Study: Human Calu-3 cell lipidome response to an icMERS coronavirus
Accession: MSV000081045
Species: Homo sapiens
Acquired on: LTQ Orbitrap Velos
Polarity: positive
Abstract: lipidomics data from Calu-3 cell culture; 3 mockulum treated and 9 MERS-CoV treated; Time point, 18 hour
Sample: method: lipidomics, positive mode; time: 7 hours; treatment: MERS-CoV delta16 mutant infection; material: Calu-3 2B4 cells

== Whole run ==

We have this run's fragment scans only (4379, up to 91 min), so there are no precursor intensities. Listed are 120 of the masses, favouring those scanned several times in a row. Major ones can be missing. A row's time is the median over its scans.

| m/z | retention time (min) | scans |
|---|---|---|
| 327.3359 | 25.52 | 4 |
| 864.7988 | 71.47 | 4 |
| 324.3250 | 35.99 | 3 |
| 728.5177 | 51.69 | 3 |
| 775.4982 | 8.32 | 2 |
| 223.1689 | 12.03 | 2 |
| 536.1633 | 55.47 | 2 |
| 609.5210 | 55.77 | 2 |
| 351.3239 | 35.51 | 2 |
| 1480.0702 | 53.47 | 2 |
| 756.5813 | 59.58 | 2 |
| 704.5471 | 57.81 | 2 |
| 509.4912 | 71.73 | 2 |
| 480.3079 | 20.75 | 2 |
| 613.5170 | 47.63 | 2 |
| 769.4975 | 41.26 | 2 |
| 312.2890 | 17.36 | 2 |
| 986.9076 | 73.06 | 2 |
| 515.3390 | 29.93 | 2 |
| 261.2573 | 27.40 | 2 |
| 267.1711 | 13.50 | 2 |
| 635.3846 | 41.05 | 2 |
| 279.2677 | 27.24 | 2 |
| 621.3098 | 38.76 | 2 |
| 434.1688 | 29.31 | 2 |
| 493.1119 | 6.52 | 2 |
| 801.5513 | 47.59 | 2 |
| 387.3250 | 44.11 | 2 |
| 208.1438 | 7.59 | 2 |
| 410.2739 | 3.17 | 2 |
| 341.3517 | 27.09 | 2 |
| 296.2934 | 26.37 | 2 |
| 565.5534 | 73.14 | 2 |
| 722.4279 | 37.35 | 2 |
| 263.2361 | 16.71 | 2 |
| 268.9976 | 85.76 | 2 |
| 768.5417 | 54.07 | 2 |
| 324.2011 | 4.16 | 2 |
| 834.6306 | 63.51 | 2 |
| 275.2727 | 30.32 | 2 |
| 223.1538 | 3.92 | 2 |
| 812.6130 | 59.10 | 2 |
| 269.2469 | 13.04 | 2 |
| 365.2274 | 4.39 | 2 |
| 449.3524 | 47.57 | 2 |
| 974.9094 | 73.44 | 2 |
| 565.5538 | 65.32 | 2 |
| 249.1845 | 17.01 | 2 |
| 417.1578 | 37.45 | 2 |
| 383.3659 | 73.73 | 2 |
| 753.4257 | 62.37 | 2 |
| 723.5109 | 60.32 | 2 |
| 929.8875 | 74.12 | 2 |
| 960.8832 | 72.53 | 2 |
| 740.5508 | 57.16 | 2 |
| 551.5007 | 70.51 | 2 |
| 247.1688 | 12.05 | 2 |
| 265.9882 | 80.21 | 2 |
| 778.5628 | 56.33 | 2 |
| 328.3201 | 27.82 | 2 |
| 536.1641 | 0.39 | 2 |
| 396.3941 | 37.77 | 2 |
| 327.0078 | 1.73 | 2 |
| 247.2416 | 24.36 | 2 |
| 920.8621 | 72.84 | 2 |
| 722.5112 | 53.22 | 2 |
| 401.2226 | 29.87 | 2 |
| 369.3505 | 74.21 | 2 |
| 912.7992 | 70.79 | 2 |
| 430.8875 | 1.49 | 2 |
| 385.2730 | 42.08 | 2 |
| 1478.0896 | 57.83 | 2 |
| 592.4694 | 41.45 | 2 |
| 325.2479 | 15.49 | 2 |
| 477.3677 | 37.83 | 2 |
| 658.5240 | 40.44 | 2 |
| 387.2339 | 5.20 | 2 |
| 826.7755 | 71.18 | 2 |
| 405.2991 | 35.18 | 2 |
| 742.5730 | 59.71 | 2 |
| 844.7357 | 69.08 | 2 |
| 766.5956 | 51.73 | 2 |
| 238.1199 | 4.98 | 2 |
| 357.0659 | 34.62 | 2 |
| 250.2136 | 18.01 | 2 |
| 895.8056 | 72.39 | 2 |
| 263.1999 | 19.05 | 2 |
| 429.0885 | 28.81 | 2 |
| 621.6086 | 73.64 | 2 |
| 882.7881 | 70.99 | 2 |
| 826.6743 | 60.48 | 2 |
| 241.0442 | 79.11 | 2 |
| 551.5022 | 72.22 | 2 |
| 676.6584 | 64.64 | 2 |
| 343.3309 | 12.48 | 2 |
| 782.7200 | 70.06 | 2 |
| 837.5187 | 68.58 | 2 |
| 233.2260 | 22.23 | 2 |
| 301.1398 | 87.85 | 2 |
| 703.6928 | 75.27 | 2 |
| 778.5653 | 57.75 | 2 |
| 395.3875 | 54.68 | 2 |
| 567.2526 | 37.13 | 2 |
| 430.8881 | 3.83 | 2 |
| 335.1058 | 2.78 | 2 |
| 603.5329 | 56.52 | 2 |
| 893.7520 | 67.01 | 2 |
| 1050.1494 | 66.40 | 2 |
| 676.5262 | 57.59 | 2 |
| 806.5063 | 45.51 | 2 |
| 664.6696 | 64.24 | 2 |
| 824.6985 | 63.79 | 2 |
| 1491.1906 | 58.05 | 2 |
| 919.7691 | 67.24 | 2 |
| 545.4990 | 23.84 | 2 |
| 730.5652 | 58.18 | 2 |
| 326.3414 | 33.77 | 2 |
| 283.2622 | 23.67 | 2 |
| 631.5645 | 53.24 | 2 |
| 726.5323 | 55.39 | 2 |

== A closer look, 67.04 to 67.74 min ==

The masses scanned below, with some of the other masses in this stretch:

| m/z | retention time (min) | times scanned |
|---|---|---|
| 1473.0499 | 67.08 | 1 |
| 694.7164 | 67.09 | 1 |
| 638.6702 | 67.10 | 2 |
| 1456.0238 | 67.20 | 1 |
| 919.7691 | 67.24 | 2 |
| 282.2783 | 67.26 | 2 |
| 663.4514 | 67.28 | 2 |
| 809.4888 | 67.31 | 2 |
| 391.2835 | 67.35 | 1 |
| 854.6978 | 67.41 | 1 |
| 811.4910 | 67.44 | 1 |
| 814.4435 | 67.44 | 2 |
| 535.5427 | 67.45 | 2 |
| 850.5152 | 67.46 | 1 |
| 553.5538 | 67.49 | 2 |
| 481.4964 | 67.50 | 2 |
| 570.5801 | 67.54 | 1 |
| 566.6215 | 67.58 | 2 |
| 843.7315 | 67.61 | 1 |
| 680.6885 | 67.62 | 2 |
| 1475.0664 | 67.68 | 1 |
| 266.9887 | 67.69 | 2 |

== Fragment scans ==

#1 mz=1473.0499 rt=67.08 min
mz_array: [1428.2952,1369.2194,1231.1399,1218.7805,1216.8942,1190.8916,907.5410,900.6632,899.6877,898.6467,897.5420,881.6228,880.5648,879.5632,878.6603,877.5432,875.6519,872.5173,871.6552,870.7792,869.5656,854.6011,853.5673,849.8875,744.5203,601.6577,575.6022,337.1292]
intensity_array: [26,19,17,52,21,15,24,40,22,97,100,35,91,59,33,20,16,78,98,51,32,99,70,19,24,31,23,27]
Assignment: Best ion formula, uncertain: C81H152NO17P2+. Some main peaks are unassigned, so the spectrum may be mixed.

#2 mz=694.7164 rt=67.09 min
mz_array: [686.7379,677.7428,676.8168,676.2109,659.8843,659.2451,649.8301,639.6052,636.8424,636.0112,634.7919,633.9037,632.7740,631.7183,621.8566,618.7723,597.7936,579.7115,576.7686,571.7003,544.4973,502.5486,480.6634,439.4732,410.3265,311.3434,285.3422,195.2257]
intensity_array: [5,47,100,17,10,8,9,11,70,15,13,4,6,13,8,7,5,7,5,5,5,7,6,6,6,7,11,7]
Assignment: Likely inorganic or metal-containing ion. (p = 0.65)

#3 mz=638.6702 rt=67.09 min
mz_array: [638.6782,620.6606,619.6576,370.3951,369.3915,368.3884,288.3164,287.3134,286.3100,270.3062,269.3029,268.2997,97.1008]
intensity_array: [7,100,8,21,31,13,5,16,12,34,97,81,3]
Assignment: Best ion formula, uncertain: C42H86NO2+. What was isolated is the M+2 isotope of that ion.

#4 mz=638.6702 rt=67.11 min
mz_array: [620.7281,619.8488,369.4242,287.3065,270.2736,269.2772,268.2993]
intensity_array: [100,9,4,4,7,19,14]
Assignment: Best ion formula, uncertain: C42H86NO2+. What was isolated is the M+2 isotope of that ion.

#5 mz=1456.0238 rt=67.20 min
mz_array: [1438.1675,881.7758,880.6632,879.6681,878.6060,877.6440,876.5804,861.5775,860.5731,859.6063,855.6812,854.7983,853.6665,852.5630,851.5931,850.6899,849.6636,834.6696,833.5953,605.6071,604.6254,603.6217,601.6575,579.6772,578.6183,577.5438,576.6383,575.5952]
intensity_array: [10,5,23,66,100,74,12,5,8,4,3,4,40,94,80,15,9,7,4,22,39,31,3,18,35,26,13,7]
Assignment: Best ion formula, uncertain: C81H149O17P2+. Another ion of the same compound would help confirm this. Some main peaks are unassigned, so the spectrum may be mixed.

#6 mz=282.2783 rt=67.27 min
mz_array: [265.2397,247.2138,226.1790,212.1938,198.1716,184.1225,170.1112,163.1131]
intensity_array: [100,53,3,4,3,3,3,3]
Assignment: Best ion formula, uncertain: C18H36NO+. A better scan would help confirm this.

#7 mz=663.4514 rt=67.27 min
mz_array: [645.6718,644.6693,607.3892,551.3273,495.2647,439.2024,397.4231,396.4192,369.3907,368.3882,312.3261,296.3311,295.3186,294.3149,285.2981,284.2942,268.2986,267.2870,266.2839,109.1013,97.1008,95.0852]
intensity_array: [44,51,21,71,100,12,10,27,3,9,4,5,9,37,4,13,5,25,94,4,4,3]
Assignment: Composition C42H64O4P+; not identified further. A better scan would help confirm this.

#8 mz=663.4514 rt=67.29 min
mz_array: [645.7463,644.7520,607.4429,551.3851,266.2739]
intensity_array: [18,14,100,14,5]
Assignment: Composition C42H64O4P+; not identified further. A better scan would help confirm this. Some main peaks are unassigned, so the spectrum may be mixed.

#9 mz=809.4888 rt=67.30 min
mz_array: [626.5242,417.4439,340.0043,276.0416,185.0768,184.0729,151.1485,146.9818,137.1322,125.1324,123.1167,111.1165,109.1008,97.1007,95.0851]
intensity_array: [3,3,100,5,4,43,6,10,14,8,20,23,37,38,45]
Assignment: Low-mass fragments fit 151.1485 C11H19+, 137.1322 C10H17+, 125.1324 C9H17+, 123.1167 C9H15+, 111.1165 C8H15+, 109.1008 C8H13+, 97.1007 C7H13+, 95.0851 C7H11+. Formula: undetermined. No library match.

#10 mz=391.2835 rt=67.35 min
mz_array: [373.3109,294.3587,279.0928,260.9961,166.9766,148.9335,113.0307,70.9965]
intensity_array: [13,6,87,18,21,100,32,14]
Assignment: Best ion formula, uncertain: C24H39O4+. A better scan would help confirm this. Some main peaks are unassigned, so the spectrum may be mixed.

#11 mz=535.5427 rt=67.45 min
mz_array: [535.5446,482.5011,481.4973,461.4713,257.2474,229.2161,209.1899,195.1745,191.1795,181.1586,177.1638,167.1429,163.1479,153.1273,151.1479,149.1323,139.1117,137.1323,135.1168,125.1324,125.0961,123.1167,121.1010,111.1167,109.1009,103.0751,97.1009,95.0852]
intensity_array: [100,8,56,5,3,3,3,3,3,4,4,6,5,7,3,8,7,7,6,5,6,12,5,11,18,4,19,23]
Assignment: Likely inorganic or metal-containing ion. A better scan would help confirm this. (p = 0.77)

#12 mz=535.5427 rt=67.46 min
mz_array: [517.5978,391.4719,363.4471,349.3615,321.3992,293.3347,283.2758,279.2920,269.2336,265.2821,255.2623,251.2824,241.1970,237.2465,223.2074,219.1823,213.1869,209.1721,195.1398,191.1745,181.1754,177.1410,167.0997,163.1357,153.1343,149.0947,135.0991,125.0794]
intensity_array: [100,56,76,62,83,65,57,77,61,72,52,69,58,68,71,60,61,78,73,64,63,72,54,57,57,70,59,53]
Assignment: Likely inorganic or metal-containing ion. A better scan would help confirm this. (p = 0.78)

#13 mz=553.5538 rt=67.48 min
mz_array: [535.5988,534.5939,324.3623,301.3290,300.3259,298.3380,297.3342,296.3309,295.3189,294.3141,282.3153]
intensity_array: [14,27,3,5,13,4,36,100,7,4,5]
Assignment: Likely inorganic or metal-containing ion. A better scan would help confirm this. (p = 0.78)

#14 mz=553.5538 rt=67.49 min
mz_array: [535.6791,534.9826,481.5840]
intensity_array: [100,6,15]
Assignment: Likely inorganic or metal-containing ion. A better scan would help confirm this. (p = 0.78)

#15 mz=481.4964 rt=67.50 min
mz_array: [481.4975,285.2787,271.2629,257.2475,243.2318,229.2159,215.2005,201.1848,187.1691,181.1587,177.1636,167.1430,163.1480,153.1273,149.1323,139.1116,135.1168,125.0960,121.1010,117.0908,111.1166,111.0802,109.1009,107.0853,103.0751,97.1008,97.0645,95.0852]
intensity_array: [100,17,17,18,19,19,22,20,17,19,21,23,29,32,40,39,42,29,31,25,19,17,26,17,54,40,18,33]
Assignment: Best ion formula, uncertain: C32H65O2+. (p = 0.81). Class: Fatty Acyls.
Fragment ions:
  95.0852: C7H11+
  97.0645: C6H9O+
  97.1008: C7H13+
  103.0751: C5H11O2+
  107.0853: C8H11+
  109.1009: C8H13+
  111.0802: C7H11O+
  111.1166: C8H15+
  117.0908: C6H13O2+
  121.1010: C9H13+
  125.0960: C8H13O+
  135.1168: C10H15+
  139.1116: C9H15O+
  149.1323: C11H17+
  153.1273: C10H17O+
  163.1480: C12H19+
  167.1430: C11H19O+
  177.1636: C13H21+
  181.1587: C12H21O+
  187.1691: C11H23O2+
  201.1848: C12H25O2+
  215.2005: C13H27O2+
  229.2159: C14H29O2+
  243.2318: C15H31O2+
  257.2475: C16H33O2+
  271.2629: C17H35O2+
  285.2787: C18H37O2+ loss of C14H28
  481.4975: C32H65O2+ (precursor)

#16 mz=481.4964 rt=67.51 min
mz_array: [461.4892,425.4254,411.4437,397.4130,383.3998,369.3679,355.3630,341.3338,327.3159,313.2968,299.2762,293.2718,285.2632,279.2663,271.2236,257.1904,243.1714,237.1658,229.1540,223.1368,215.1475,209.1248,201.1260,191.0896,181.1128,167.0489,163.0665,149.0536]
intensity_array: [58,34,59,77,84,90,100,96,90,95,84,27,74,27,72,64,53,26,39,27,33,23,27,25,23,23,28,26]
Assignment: Best ion formula, uncertain: C32H65O2+. A better scan would help confirm this. Some main peaks are unassigned, so the spectrum may be mixed.

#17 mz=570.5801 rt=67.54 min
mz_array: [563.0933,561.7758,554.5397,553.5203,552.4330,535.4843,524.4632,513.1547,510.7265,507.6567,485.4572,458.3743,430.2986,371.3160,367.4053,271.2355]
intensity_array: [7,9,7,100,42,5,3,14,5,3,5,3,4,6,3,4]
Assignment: Best ion formula, uncertain: C36H76NO3+. A better scan would help confirm this.

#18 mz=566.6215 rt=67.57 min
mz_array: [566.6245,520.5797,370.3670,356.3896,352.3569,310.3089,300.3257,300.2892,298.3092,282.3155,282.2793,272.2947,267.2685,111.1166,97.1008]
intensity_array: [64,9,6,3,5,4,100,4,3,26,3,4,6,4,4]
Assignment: Best ion formula, uncertain: C38H80NO+. A better scan would help confirm this. (p = 0.73).
Fragment ions:
  97.1008: C7H13+
  267.2685: C18H35O+
  282.3155: C19H40N+
  300.3257: C19H42NO+
  520.5797: C36H74N+ loss of C2H6O
  566.6245: C38H80NO+ (precursor)

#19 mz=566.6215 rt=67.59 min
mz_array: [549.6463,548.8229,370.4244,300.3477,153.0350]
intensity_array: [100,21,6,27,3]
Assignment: Likely inorganic or metal-containing ion. (p = 0.80)

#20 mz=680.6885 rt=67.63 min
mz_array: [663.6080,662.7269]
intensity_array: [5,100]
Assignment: Composition C44H90NO3+; not identified further. A better scan would help confirm this.

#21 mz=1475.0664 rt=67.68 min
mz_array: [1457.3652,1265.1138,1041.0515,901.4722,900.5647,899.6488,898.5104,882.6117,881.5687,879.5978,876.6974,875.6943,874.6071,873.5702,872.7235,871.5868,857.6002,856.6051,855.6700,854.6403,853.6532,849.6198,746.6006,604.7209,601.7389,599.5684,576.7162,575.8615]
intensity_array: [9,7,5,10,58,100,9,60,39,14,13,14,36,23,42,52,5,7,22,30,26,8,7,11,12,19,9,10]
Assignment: Best ion formula, uncertain: C81H154NO17P2+. A better scan would help confirm this. Some main peaks are unassigned, so the spectrum may be mixed.

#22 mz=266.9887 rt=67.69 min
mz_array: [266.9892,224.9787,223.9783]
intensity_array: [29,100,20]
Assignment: Likely inorganic or metal-containing ion. (p = 0.80)

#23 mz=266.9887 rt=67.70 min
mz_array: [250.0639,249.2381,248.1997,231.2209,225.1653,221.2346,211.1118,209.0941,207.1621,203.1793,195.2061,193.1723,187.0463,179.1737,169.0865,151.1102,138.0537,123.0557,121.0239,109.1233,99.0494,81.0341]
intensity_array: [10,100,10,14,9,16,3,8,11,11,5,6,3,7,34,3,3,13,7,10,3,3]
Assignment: Likely inorganic or metal-containing ion. A better scan would help confirm this. (p = 0.78)

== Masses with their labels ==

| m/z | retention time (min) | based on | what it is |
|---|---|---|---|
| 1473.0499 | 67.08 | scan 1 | tentatively C81H152NO17P2+ (the spectrum may be mixed) |
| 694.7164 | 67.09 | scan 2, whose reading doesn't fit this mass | not assigned |
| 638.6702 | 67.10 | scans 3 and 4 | perhaps an isotope peak of C42H86NO2+ |
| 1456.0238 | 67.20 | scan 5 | tentatively C81H149O17P2+ (the spectrum may be mixed) |
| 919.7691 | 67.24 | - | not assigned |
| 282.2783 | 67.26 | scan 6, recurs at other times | tentatively C18H36NO+ (perhaps background, or a peak's tail) |
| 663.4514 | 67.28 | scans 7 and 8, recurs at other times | probably C42H64O4P+ (perhaps background, or a peak's tail) |
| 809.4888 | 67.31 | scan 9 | not assigned |
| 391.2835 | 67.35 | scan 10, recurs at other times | tentatively C24H39O4+ (the spectrum may be mixed) (perhaps background, or a peak's tail) |
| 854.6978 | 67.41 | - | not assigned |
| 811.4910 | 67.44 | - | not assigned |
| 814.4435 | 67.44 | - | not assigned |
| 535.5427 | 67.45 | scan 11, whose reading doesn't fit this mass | not assigned |
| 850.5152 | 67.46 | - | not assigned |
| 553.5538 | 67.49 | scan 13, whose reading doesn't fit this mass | not assigned |
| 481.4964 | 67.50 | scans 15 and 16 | tentatively C32H65O2+ |
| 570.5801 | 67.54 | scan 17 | tentatively C36H76NO3+ |
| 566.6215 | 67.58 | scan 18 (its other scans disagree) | tentatively C38H80NO+ |
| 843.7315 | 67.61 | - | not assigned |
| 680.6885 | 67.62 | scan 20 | probably C44H90NO3+ |
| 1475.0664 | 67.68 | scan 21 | tentatively C81H154NO17P2+ (the spectrum may be mixed) |
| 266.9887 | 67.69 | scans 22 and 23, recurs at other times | probably an inorganic or metal-containing ion (perhaps background, or a peak's tail) |